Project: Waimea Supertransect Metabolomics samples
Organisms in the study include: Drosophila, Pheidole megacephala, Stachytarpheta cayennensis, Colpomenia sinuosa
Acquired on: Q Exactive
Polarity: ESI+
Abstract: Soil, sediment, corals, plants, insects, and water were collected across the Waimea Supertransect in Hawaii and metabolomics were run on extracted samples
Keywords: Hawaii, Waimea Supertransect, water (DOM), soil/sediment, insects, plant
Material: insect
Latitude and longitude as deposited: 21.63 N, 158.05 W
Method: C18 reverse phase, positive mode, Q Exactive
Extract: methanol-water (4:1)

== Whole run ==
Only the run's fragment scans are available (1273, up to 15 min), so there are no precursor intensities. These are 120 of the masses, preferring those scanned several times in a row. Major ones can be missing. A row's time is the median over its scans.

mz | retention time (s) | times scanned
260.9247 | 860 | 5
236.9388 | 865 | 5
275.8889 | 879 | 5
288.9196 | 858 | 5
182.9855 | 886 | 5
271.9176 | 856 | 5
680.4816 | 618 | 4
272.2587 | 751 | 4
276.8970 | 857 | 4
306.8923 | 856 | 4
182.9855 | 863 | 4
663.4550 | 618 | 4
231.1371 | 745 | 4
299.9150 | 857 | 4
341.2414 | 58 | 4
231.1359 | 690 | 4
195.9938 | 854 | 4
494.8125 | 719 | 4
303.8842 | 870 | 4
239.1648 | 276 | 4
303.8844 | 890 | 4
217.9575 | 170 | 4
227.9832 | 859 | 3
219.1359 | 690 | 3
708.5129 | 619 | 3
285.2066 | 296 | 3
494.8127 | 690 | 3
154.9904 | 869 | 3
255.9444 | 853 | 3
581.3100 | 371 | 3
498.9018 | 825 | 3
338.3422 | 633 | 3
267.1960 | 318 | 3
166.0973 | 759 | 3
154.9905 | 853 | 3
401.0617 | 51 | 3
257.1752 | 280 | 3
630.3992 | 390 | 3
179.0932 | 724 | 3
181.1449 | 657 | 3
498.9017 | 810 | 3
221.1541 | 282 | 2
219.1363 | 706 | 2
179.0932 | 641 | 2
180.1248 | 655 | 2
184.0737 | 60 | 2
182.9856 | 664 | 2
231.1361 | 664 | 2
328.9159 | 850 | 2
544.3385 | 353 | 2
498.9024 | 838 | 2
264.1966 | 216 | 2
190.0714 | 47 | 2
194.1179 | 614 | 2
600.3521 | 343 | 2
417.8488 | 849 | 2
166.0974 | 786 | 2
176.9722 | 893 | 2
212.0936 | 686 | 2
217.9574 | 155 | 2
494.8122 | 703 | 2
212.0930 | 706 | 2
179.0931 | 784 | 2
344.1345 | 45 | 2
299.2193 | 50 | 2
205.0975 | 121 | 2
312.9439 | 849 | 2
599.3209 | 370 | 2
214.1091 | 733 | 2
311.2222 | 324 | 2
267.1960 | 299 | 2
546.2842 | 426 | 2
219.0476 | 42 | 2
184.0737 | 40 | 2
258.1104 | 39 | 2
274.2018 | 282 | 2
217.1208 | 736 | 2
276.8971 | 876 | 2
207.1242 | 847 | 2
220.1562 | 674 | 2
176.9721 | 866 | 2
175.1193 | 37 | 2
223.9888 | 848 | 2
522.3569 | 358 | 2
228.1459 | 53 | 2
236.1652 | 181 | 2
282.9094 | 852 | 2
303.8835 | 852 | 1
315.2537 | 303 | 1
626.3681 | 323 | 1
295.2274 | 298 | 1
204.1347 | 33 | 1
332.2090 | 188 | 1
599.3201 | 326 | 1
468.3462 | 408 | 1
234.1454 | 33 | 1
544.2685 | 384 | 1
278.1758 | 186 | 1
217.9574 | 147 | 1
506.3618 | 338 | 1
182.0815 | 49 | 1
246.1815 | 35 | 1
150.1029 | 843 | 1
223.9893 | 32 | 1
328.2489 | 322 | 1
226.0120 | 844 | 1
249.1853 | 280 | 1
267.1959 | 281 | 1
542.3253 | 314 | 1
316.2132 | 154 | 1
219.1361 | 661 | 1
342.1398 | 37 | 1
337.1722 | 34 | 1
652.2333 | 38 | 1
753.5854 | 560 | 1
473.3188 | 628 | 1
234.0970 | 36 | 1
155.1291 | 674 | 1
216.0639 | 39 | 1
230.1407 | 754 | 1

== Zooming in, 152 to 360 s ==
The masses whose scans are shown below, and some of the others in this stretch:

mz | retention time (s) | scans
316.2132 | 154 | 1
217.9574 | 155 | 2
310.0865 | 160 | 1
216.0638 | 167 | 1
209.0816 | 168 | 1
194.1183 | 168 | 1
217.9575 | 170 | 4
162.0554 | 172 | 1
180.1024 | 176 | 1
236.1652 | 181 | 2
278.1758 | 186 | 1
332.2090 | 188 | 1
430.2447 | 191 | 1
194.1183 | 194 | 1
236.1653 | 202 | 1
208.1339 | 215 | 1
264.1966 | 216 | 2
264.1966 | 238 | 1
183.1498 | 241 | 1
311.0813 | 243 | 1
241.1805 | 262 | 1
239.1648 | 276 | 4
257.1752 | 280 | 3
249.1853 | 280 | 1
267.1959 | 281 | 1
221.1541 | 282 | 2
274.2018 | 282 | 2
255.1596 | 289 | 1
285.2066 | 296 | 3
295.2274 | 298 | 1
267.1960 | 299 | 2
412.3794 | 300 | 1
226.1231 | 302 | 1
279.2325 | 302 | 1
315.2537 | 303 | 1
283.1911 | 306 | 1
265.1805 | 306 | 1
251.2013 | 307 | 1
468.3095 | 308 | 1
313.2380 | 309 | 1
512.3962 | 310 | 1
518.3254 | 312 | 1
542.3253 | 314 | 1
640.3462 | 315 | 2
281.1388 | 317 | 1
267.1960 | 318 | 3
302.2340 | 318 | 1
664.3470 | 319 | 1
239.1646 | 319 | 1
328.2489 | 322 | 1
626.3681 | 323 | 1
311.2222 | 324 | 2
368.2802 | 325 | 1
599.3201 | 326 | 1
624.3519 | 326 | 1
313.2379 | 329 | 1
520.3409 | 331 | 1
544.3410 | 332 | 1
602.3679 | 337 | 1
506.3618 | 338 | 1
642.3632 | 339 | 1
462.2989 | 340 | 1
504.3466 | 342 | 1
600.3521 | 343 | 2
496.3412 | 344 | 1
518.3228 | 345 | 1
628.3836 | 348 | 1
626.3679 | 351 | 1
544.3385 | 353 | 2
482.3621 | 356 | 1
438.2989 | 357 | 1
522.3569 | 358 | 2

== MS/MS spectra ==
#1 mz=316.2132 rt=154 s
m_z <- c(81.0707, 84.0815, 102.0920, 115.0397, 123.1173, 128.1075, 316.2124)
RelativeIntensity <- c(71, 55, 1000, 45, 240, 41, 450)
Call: Likely formula C16H29NO5 ([M+H]+, ion C16H30NO5+). Likely class: Fatty Acyls.
Peaks: 81.0707: C6H9+; 84.0815: C5H10N+; 102.0920: C5H12NO+; 115.0397: C5H7O3+; 123.1173: C9H15+; 128.1075: C7H14NO+; 316.2124: precursor
Structure candidates for C16H29NO5 [M+H]+, most likely first: COC(=O)CCC(=O)OCCN1C(C)(C)CC(O)CC1(C)C, p=0.11; CC1(C)CC(OC(=O)CCCC(=O)O)CC(C)(C)N1CCO (in silico), p=0.03; COC(=O)CCC(=O)OC1CC(C)(C)N(CCO)C(C)(C)C1 (in silico), p=0.03; something else, p=0.83

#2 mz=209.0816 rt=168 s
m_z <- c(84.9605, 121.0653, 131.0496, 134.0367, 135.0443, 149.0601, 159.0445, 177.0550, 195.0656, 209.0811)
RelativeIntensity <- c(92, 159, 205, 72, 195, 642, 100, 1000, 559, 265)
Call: Ion formula C11H13O4+; adduct and structure open.
Peaks: 121.0653: C8H9O+; 131.0496: C9H7O+; 135.0443: C8H7O2+; 149.0601: C9H9O2+; 159.0445: C10H7O2+; 177.0550: C10H9O3+; 195.0656: C10H11O4+; 209.0811: precursor

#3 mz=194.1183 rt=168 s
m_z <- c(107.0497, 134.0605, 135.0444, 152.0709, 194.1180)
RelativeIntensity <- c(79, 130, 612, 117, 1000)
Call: Ion formula C11H16NO2+; adduct and structure open.
Peaks: 107.0497: C7H7O+; 134.0605: C8H8NO+; 135.0444: C8H7O2+; 152.0709: C8H10NO2+; 194.1180: precursor
Structure candidates for C11H17NO3 [M+H-H2O]+, most likely first: isoproterenol, CC(C)NCC(O)c1ccc(O)c(O)c1, p=0.29; something else, p=0.71

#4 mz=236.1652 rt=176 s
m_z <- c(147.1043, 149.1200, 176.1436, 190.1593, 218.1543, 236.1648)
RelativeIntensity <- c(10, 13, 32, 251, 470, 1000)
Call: Likely formula C14H21NO2 ([M+H]+, ion C14H22NO2+). Likely class: Pyridines and derivatives.
Peaks: 176.1436: C12H18N+; 190.1593: C13H20N+; 218.1543: C14H20NO+; 236.1648: precursor

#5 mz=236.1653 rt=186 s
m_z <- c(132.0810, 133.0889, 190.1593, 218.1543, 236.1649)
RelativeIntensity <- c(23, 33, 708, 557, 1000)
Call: Likely formula C14H21NO2 ([M+H]+, ion C14H22NO2+). Likely class: Pyridines and derivatives.
Peaks: 190.1593: C13H20N+; 218.1543: C14H20NO+; 236.1649: precursor

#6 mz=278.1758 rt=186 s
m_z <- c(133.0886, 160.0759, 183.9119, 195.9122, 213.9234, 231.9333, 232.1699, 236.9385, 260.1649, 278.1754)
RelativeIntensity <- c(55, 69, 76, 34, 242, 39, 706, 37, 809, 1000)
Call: Ion formula C16H24NO3+; adduct and structure open.
Peaks: 160.0759: C10H10NO+; 232.1699: C15H22NO+; 260.1649: C16H22NO2+; 278.1754: precursor
Structure candidates for C16H23NO3 [M+H]+, most likely first: Lycojapodine A, CC1CC2CC(=O)OC3(C1)N1CCCC(=O)C23CCC1, p=0.08; CC1CC(=O)N2CCCC3=C(CCC2)C(O)(CC3=O)C1, p=0.06; CC1CC23C4=CC1CN2CCCC3C(O)CC4C(=O)O, p=0.05; something else, p=0.81

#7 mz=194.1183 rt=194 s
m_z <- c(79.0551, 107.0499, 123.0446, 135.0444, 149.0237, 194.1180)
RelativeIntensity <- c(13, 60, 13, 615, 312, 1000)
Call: Ion formula C11H16NO2+; adduct and structure open.
Peaks: 107.0499: C7H7O+; 135.0444: C8H7O2+; 194.1180: precursor

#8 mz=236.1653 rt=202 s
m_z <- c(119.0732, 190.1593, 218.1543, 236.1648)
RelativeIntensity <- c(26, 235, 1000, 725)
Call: Likely formula C14H21NO2 ([M+H]+, ion C14H22NO2+). Likely class: Pyridines and derivatives.
Peaks: 190.1593: C13H20N+; 218.1543: C14H20NO+; 236.1648: precursor

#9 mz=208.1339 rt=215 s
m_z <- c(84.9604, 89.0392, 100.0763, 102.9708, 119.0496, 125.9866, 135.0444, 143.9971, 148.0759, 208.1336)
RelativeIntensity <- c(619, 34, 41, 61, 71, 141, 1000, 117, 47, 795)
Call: Ion formula C12H18NO2+; adduct and structure open. Likely class: Benzene and substituted derivatives.
Peaks: 100.0763: C5H10NO+; 119.0496: C8H7O+; 135.0444: C8H7O2+; 148.0759: C9H10NO+; 208.1336: precursor

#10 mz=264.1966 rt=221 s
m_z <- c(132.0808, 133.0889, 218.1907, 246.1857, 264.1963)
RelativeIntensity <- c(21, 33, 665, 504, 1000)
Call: Likely formula C16H25NO2 ([M+H]+, ion C16H26NO2+).
Peaks: 218.1907: C15H24N+; 246.1857: C16H24NO+; 264.1963: precursor

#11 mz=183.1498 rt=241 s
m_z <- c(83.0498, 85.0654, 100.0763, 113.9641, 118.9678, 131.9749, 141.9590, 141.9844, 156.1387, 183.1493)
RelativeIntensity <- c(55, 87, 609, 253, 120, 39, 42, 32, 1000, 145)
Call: Likely formula C10H18N2O ([M+H]+, ion C10H19N2O+).
Peaks: 83.0498: C5H7O+; 85.0654: C5H9O+; 100.0763: C5H10NO+; 156.1387: C9H18NO+; 183.1493: precursor

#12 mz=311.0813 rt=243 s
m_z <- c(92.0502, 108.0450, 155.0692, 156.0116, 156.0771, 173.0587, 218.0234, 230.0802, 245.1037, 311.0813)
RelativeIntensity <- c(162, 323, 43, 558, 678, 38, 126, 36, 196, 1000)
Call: Neutral formula C12H14N4O4S ([M+H]+); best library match Sulfadimethoxine, SMILES COc1cc(NS(=O)(=O)c2ccc(N)cc2)nc(OC)n1. Compound class: Benzene and substituted derivatives.
Peaks: 92.0502: C6H6N+ (piece *c1ccc(N)cc1); 108.0450: C6H6NO+; 156.0116: C6H6NO2S+ (piece *S(=O)(=O)c1ccc(N)cc1); 156.0771: C6H10N3O2+ (piece *Nc1cc(OC)nc(OC)n1); 218.0234: C6H8N3O4S+ (piece *S(=O)(=O)Nc1cc(OC)nc(OC)n1); 245.1037: C12H13N4O2+; 311.0813: precursor

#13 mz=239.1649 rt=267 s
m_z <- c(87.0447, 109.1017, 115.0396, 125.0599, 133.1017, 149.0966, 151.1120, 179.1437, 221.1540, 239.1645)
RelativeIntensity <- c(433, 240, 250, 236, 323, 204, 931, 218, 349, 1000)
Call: Ion formula C14H23O3+; adduct and structure open.
Peaks: 87.0447: C4H7O2+; 109.1017: C8H13+; 115.0396: C5H7O3+; 125.0599: C7H9O2+; 133.1017: C10H13+; 149.0966: C10H13O+; 151.1120: C10H15O+; 179.1437: C12H19O+; 221.1540: C14H21O2+; 239.1645: precursor

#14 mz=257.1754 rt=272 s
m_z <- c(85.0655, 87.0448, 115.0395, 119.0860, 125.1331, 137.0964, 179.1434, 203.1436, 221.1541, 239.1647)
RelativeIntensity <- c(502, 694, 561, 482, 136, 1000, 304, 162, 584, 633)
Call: Ion formula C14H25O4+; adduct and structure open.
Peaks: 85.0655: C5H9O+; 87.0448: C4H7O2+; 115.0395: C5H7O3+; 119.0860: C9H11+; 125.1331: C9H17+; 137.0964: C9H13O+; 179.1434: C12H19O+; 203.1436: C14H19O+; 221.1541: C14H21O2+; 239.1647: C14H23O3+

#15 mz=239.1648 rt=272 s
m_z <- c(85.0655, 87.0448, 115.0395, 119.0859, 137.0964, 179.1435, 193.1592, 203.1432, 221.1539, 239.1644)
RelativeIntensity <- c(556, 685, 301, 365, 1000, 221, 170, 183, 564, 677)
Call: Ion formula C14H23O3+; adduct and structure open.
Peaks: 85.0655: C5H9O+; 87.0448: C4H7O2+; 115.0395: C5H7O3+; 119.0859: C9H11+; 137.0964: C9H13O+; 179.1435: C12H19O+; 193.1592: C13H21O+; 203.1432: C14H19O+; 221.1539: C14H21O2+; 239.1644: precursor

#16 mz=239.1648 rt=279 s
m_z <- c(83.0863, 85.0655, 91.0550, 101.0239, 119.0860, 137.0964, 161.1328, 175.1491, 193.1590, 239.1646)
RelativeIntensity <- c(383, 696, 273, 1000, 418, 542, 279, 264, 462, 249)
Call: Ion formula C14H23O3+; adduct and structure open.
Peaks: 83.0863: C6H11+; 85.0655: C5H9O+; 91.0550: C7H7+; 101.0239: C4H5O3+; 119.0860: C9H11+; 137.0964: C9H13O+; 161.1328: C12H17+; 175.1491: C13H19+; 193.1590: C13H21O+; 239.1646: precursor

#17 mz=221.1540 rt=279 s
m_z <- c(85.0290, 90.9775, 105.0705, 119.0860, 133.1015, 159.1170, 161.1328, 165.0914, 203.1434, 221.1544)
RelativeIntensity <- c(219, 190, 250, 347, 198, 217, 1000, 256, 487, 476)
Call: Ion formula C14H21O2+; adduct and structure open.
Peaks: 85.0290: C4H5O2+; 105.0705: C8H9+; 119.0860: C9H11+; 133.1015: C10H13+; 159.1170: C12H15+; 161.1328: C12H17+; 165.0914: C10H13O2+; 203.1434: C14H19O+; 221.1544: precursor

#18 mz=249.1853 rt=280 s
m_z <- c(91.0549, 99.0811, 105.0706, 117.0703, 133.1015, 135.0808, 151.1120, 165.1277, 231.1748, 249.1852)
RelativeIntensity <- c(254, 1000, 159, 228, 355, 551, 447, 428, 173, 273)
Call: Ion formula C16H25O2+; adduct and structure open.
Peaks: 91.0549: C7H7+; 99.0811: C6H11O+; 105.0706: C8H9+; 117.0703: C9H9+; 133.1015: C10H13+; 135.0808: C9H11O+; 151.1120: C10H15O+; 165.1277: C11H17O+; 231.1748: C16H23O+; 249.1852: precursor

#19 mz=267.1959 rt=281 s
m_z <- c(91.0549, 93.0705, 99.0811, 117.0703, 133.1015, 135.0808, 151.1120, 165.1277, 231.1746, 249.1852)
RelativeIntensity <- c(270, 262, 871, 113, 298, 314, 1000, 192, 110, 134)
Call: Ion formula C16H27O3+; adduct and structure open.
Peaks: 91.0549: C7H7+; 93.0705: C7H9+; 99.0811: C6H11O+; 117.0703: C9H9+; 133.1015: C10H13+; 135.0808: C9H11O+; 151.1120: C10H15O+; 165.1277: C11H17O+; 231.1746: C16H23O+; 249.1852: C16H25O2+

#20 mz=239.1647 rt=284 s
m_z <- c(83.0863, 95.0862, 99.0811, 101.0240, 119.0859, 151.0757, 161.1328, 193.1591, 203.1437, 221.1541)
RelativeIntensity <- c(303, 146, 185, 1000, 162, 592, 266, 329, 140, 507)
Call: Ion formula C14H23O3+; adduct and structure open.
Peaks: 83.0863: C6H11+; 95.0862: C7H11+; 99.0811: C6H11O+; 101.0240: C4H5O3+; 119.0859: C9H11+; 151.0757: C9H11O2+; 161.1328: C12H17+; 193.1591: C13H21O+; 203.1437: C14H19O+; 221.1541: C14H21O2+

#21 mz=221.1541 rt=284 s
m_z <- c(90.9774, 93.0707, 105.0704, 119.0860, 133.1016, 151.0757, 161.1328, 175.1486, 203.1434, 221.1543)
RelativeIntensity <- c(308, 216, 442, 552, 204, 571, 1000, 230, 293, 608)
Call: Ion formula C14H21O2+; adduct and structure open.
Peaks: 93.0707: C7H9+; 105.0704: C8H9+; 119.0860: C9H11+; 133.1016: C10H13+; 151.0757: C9H11O2+; 161.1328: C12H17+; 175.1486: C13H19+; 203.1434: C14H19O+; 221.1543: precursor

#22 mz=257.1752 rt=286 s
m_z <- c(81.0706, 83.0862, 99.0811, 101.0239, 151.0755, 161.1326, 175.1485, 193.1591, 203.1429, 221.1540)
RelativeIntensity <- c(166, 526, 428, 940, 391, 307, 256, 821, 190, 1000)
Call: Ion formula C14H25O4+; adduct and structure open. Likely class: Fatty Acyls.
Peaks: 81.0706: C6H9+; 83.0862: C6H11+; 99.0811: C6H11O+; 101.0239: C4H5O3+; 161.1326: C12H17+; 175.1485: C13H19+; 193.1591: C13H21O+; 221.1540: C14H21O2+

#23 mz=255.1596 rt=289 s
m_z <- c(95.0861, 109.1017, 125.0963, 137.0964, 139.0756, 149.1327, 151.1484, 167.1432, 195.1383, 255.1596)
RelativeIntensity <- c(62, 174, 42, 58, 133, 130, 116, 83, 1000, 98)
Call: Ion formula C14H23O4+; adduct and structure open.
Peaks: 95.0861: C7H11+; 109.1017: C8H13+; 125.0963: C8H13O+; 137.0964: C9H13O+; 139.0756: C8H11O2+; 149.1327: C11H17+; 151.1484: C11H19+; 167.1432: C11H19O+; 195.1383: C12H19O2+; 255.1596: precursor

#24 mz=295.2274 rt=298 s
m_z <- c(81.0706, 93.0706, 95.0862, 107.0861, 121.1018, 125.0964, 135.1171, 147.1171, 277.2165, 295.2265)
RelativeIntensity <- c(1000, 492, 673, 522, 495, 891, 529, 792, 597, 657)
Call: Ion formula C18H31O3+; adduct and structure open.
Peaks: 81.0706: C6H9+; 93.0706: C7H9+; 95.0862: C7H11+; 107.0861: C8H11+; 121.1018: C9H13+; 125.0964: C8H13O+; 135.1171: C10H15+; 147.1171: C11H15+; 277.2165: C18H29O2+; 295.2265: precursor

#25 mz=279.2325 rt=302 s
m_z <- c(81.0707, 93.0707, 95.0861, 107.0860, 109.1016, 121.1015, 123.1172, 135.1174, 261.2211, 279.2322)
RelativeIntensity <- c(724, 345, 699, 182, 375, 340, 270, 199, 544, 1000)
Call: Ion formula C18H31O2+; adduct and structure open. Likely class: Fatty Acyls.
Peaks: 81.0707: C6H9+; 93.0707: C7H9+; 95.0861: C7H11+; 107.0860: C8H11+; 109.1016: C8H13+; 121.1015: C9H13+; 123.1172: C9H15+; 135.1174: C10H15+; 279.2322: precursor

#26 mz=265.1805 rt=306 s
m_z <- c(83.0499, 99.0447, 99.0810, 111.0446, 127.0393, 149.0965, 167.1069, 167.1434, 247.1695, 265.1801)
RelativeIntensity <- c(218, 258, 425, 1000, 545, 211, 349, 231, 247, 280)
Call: Ion formula C16H25O3+; adduct and structure open.
Peaks: 83.0499: C5H7O+; 99.0447: C5H7O2+; 99.0810: C6H11O+; 111.0446: C6H7O2+; 127.0393: C6H7O3+; 149.0965: C10H13O+; 167.1069: C10H15O2+; 167.1434: C11H19O+; 247.1695: C16H23O2+; 265.1801: precursor

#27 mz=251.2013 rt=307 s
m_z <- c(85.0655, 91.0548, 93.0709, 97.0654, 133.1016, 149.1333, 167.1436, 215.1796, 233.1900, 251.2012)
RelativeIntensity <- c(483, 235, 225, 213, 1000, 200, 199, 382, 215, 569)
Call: Ion formula C16H27O2+; adduct and structure open.
Peaks: 85.0655: C5H9O+; 91.0548: C7H7+; 93.0709: C7H9+; 97.0654: C6H9O+; 133.1016: C10H13+; 149.1333: C11H17+; 167.1436: C11H19O+; 215.1796: C16H23+; 251.2012: precursor

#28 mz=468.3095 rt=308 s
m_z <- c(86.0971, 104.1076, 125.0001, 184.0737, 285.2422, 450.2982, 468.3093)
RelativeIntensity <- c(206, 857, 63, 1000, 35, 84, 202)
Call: [M+H]+ of LPC 14:0, C22H46NO7P (rule-based lipid annotation). The spectrum gives chain length, not branching or attachment site.
Peaks: 86.0971: C5H12N+; 104.1076: C5H14NO+; 125.0001: C2H6O4P+; 184.0737: C5H15NO4P+; 468.3093: precursor

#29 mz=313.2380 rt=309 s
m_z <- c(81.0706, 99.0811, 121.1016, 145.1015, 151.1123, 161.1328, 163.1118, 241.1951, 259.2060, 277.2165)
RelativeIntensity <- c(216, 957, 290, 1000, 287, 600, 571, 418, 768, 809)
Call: Ion formula C18H33O4+; adduct and structure open.
Peaks: 81.0706: C6H9+; 99.0811: C6H11O+; 121.1016: C9H13+; 145.1015: C11H13+; 151.1123: C10H15O+; 161.1328: C12H17+; 163.1118: C11H15O+; 259.2060: C18H27O+

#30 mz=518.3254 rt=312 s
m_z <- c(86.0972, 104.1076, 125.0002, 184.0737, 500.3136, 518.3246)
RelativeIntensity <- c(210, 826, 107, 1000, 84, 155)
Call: Lipid: LPC 18:3 (C26H48NO7P, [M+H]+). The chain is known only by its carbons and double bonds.
Peaks: 86.0972: C5H12N+; 104.1076: C5H14NO+; 125.0002: C2H6O4P+; 184.0737: C5H15NO4P+; 518.3246: precursor

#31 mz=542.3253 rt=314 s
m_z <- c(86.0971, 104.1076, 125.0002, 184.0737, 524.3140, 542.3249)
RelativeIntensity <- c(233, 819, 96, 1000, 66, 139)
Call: Fragments are those of a lysophosphatidylcholine. Mass fits LPC 20:5, C28H48NO7P, as [M+H]+.
Peaks: 86.0971: C5H12N+; 104.1076: C5H14NO+; 125.0002: C2H6O4P+; 184.0737: C5H15NO4P+; 542.3249: precursor

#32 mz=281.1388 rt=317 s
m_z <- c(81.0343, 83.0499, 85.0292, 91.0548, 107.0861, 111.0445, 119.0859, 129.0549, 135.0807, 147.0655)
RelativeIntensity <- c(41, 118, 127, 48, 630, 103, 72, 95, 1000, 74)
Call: Ion formula C15H21O5+; adduct and structure open.
Peaks: 81.0343: C5H5O+; 83.0499: C5H7O+; 85.0292: C4H5O2+; 91.0548: C7H7+; 107.0861: C8H11+; 111.0445: C6H7O2+; 119.0859: C9H11+; 129.0549: C6H9O3+; 135.0807: C9H11O+; 147.0655: C6H11O4+
Structure candidates for C15H22O6 [M+H-H2O]+, most likely first: Cc1ccc(C2OC(CO)C(O)C(C(O)CO)O2)cc1C, p=0.09; Cc1ccc(C2OCC(O)C(C(O)C(O)CO)O2)c(C)c1, p=0.05; something else, p=0.86

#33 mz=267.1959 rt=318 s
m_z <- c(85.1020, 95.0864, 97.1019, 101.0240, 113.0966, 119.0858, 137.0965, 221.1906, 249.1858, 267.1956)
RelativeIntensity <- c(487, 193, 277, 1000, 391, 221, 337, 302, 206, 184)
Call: Ion formula C16H27O3+; adduct and structure open.
Peaks: 85.1020: C6H13+; 95.0864: C7H11+; 97.1019: C7H13+; 101.0240: C4H5O3+; 113.0966: C7H13O+; 119.0858: C9H11+; 137.0965: C9H13O+; 221.1906: C15H25O+; 249.1858: C16H25O2+; 267.1956: precursor

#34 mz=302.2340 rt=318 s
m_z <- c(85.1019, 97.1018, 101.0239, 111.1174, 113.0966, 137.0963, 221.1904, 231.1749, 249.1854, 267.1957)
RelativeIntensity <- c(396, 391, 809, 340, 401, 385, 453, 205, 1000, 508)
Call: Tentatively Koninginin A, CCCCCCC1OC23OC1CCC2C(O)CCC3O or a related isomer (C16H28O4, [M+NH4]+).
Peaks: 85.1019: C6H13+; 97.1018: C7H13+; 101.0239: C4H5O3+; 111.1174: C8H15+; 113.0966: C7H13O+; 137.0963: C9H13O+; 221.1904: C15H25O+; 231.1749: C16H23O+; 249.1854: C16H25O2+; 267.1957: C16H27O3+
Structure candidates for C16H28O4 [M+NH4]+, most likely first: Koninginin A, CCCCCCC1OC23OC1CCC2C(O)CCC3O, p=0.27; something else, p=0.73

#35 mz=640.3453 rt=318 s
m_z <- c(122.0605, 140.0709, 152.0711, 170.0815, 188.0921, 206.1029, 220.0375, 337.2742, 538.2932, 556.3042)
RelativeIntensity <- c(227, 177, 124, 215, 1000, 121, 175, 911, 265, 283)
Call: Likely formula C29H54NO12P ([M+H]+, ion C29H55NO12P+).
Peaks: 122.0605: C7H8NO+; 140.0709: C7H10NO2+; 152.0711: C8H10NO2+; 170.0815: C8H12NO3+; 188.0921: C8H14NO4+; 206.1029: C8H16NO5+; 220.0375: C7H11NO5P+; 337.2742: C21H37O3+; 556.3042: C28H47NO8P+
Structure candidates for C29H54NO12P [M+H]+, most likely first: CCCCCC=CCC=CCCCCCCCC(=O)OCC(O)COP(=O)(O)OCCNCC1(O)OCC(O)C(O)C1O, p=0.39; CCCCCC=CCC=CCCCCCCCC(=O)OC(CO)COP(=O)(O)OCCNCC1(O)OCC(O)C(O)C1O, p=0.27; Hexosyl LPE 18:2, CCCCCC=CCC=CCCCCCCCC(=O)OC(CO)COP(=O)(O)OCCNC1OC(CO)C(O)C(O)C1O, p=0.06; something else, p=0.28

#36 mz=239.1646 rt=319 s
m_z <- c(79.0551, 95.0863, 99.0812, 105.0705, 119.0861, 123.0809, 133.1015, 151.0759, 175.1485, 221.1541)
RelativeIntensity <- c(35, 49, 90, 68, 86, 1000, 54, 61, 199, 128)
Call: Ion formula C14H23O3+; adduct and structure open.
Peaks: 95.0863: C7H11+; 99.0812: C6H11O+; 105.0705: C8H9+; 119.0861: C9H11+; 123.0809: C8H11O+; 133.1015: C10H13+; 151.0759: C9H11O2+; 175.1485: C13H19+; 221.1541: C14H21O2+

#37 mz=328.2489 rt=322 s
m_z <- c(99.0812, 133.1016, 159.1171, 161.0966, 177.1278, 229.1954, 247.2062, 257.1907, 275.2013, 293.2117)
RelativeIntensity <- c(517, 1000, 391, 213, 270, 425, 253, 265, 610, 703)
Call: Likely formula C18H30O4 ([M+NH4]+, ion C18H34NO4+).
Peaks: 99.0812: C6H11O+; 133.1016: C10H13+; 159.1171: C12H15+; 161.0966: C11H13O+; 177.1278: C12H17O+; 229.1954: C17H25+; 247.2062: C17H27O+; 257.1907: C18H25O+; 275.2013: C18H27O2+; 293.2117: C18H29O3+

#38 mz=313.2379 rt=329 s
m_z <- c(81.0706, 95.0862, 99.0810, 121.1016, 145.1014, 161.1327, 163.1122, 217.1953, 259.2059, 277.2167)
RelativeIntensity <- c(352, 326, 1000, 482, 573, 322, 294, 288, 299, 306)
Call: Ion formula C18H33O4+; adduct and structure open.
Peaks: 81.0706: C6H9+; 95.0862: C7H11+; 99.0810: C6H11O+; 121.1016: C9H13+; 145.1014: C11H13+; 161.1327: C12H17+; 163.1122: C11H15O+; 217.1953: C16H25+; 259.2059: C18H27O+; 277.2167: C18H29O2+

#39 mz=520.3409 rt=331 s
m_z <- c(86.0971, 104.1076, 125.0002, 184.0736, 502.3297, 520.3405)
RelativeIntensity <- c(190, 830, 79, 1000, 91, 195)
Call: Fragments are those of a lysophosphatidylcholine. Mass fits LPC 18:2, C26H50NO7P, as [M+H]+.
Peaks: 86.0971: C5H12N+; 104.1076: C5H14NO+; 125.0002: C2H6O4P+; 184.0736: C5H15NO4P+; 520.3405: precursor

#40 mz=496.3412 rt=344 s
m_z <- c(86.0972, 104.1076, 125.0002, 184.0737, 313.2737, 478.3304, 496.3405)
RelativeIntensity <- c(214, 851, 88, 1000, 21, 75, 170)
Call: lysophosphatidylcholine; LPC 16:0; C24H50NO7P; [M+H]+.
Peaks: 86.0972: C5H12N+; 104.1076: C5H14NO+; 125.0002: C2H6O4P+; 184.0737: C5H15NO4P+; 478.3304: C24H49NO6P+; 496.3405: precursor

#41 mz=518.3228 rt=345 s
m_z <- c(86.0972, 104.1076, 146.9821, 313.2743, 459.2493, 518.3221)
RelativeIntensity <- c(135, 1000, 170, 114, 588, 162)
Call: Comes out with scan 40, and together they fit one molecule, C24H50NO7P, as [M+H]+ there and [M+Na]+ here. LPC 16:0, C24H50NO7P, [M+Na]+ (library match).
Peaks: 86.0972: C5H12N+; 104.1076: C5H14NO+; 146.9821: C2H5NaO4P+; 313.2743: C19H37O3+; 459.2493: C21H41NaO7P+; 518.3221: precursor

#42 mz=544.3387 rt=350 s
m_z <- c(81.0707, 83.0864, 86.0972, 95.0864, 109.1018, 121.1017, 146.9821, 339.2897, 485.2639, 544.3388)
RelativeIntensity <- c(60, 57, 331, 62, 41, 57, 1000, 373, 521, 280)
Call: Likely formula C26H52NO7P ([M+Na]+, ion C26H52NNaO7P+). Likely class: Glycerophospholipids.
Peaks: 81.0707: C6H9+; 83.0864: C6H11+; 86.0972: C5H12N+; 95.0864: C7H11+; 109.1018: C8H13+; 121.1017: C9H13+; 146.9821: C2H5NaO4P+; 544.3388: precursor

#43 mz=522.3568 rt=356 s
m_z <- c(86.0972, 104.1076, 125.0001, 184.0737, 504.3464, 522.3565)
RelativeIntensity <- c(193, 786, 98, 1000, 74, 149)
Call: Lipid: LPC 18:1 (C26H52NO7P, [M+H]+).
Peaks: 86.0972: C5H12N+; 104.1076: C5H14NO+; 125.0001: C2H6O4P+; 184.0737: C5H15NO4P+; 504.3464: C26H51NO6P+; 522.3565: precursor

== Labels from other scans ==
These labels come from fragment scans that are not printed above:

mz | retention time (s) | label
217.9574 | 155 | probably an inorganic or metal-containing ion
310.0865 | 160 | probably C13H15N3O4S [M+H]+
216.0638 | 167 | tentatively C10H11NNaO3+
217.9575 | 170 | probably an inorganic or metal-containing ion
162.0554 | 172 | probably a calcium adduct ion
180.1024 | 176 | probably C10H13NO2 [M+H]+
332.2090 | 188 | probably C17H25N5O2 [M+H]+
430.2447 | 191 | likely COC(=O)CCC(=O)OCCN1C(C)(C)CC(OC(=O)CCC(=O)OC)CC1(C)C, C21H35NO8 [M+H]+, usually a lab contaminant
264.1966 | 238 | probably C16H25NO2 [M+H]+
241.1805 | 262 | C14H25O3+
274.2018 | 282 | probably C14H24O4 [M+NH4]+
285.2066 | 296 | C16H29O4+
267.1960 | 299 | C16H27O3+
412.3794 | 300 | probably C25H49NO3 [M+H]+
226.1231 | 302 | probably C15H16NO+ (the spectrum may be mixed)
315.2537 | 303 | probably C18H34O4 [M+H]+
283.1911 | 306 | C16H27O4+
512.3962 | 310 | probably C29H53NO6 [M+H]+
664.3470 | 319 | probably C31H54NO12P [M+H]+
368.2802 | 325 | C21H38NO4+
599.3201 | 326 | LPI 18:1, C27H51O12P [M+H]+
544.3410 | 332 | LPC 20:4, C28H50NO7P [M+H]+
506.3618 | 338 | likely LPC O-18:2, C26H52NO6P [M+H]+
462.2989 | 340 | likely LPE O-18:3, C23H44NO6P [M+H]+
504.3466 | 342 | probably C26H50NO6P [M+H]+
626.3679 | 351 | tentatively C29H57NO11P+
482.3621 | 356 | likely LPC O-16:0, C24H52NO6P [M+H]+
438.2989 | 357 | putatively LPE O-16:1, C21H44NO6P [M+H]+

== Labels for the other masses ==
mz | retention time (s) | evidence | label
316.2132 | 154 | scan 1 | probably C16H29NO5 [M+H]+
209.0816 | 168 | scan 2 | C11H13O4+
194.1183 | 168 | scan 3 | C11H16NO2+
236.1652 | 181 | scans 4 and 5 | probably C14H21NO2 [M+H]+
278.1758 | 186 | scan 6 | C16H24NO3+
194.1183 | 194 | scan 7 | C11H16NO2+
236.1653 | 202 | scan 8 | probably C14H21NO2 [M+H]+
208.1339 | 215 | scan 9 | C12H18NO2+
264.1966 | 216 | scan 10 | probably C16H25NO2 [M+H]+
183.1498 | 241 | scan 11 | probably C10H18N2O [M+H]+
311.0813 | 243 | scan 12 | putatively Sulfadimethoxine, C12H14N4O4S [M+H]+, often an added standard
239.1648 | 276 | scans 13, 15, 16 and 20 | C14H23O3+
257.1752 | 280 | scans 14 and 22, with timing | probably [M+H]+ of the molecule that gives 274.2018 (C14H24O4)
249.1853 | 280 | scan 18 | C16H25O2+
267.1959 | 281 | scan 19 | C16H27O3+
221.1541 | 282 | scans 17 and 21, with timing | probably [M+H-2H2O]+ of the molecule that gives 274.2018 (C14H24O4)
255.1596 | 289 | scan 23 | C14H23O4+
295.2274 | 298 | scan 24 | C18H31O3+
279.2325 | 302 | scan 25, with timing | probably [M+H-2H2O]+ of the molecule that gives 315.2537 (C18H34O4)
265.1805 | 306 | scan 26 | C16H25O3+
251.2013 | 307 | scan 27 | C16H27O2+
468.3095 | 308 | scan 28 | LPC 14:0, C22H46NO7P [M+H]+
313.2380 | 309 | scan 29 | C18H33O4+
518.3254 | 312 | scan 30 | LPC 18:3, C26H48NO7P [M+H]+
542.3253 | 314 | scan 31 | LPC 20:5, C28H48NO7P [M+H]+
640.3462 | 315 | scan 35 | probably C29H54NO12P [M+H]+
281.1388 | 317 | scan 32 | C15H21O5+
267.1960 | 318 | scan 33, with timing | probably [M+H-H2O]+ of the molecule that gives 302.2340 (tentatively Koninginin A or an isomer)
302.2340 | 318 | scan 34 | tentatively Koninginin A or an isomer, C16H28O4 [M+NH4]+
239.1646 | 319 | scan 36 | C14H23O3+
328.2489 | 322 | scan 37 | probably C18H30O4 [M+NH4]+
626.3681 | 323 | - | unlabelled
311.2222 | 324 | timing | probably [M+H]+ of the molecule that gives 328.2489 (C18H30O4)
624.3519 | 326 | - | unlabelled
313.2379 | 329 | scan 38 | C18H33O4+
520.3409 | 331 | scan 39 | LPC 18:2, C26H50NO7P [M+H]+
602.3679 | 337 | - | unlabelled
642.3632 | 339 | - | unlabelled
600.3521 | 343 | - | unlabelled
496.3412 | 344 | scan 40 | LPC 16:0, C24H50NO7P [M+H]+
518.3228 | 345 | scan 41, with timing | probably [M+Na]+ of the molecule that gives 496.3412 (LPC 16:0)
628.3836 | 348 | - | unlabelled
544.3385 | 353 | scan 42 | probably C26H52NO7P [M+Na]+
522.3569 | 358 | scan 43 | LPC 18:1, C26H52NO7P [M+H]+

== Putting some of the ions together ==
- At 282 s, 3 masses probably come from one molecule, C14H24O4: 274.2018 [M+NH4]+, 257.1752 [M+H]+ and 221.1541 [M+H-2H2O]+.
- At 303 s, 2 masses probably come from one molecule, C18H34O4: 315.2537 [M+H]+ and 279.2325 [M+H-2H2O]+.
- At 318 s, 2 masses probably come from one molecule, tentatively Koninginin A or an isomer (C16H28O4): 302.2340 [M+NH4]+ and 267.1960 [M+H-H2O]+.
- At 322 s, 2 masses probably come from one molecule, C18H30O4: 328.2489 [M+NH4]+ and 311.2222 [M+H]+.
- At 344 s, 2 masses probably come from one molecule, LPC 16:0 (C24H50NO7P): 496.3412 [M+H]+ and 518.3228 [M+Na]+.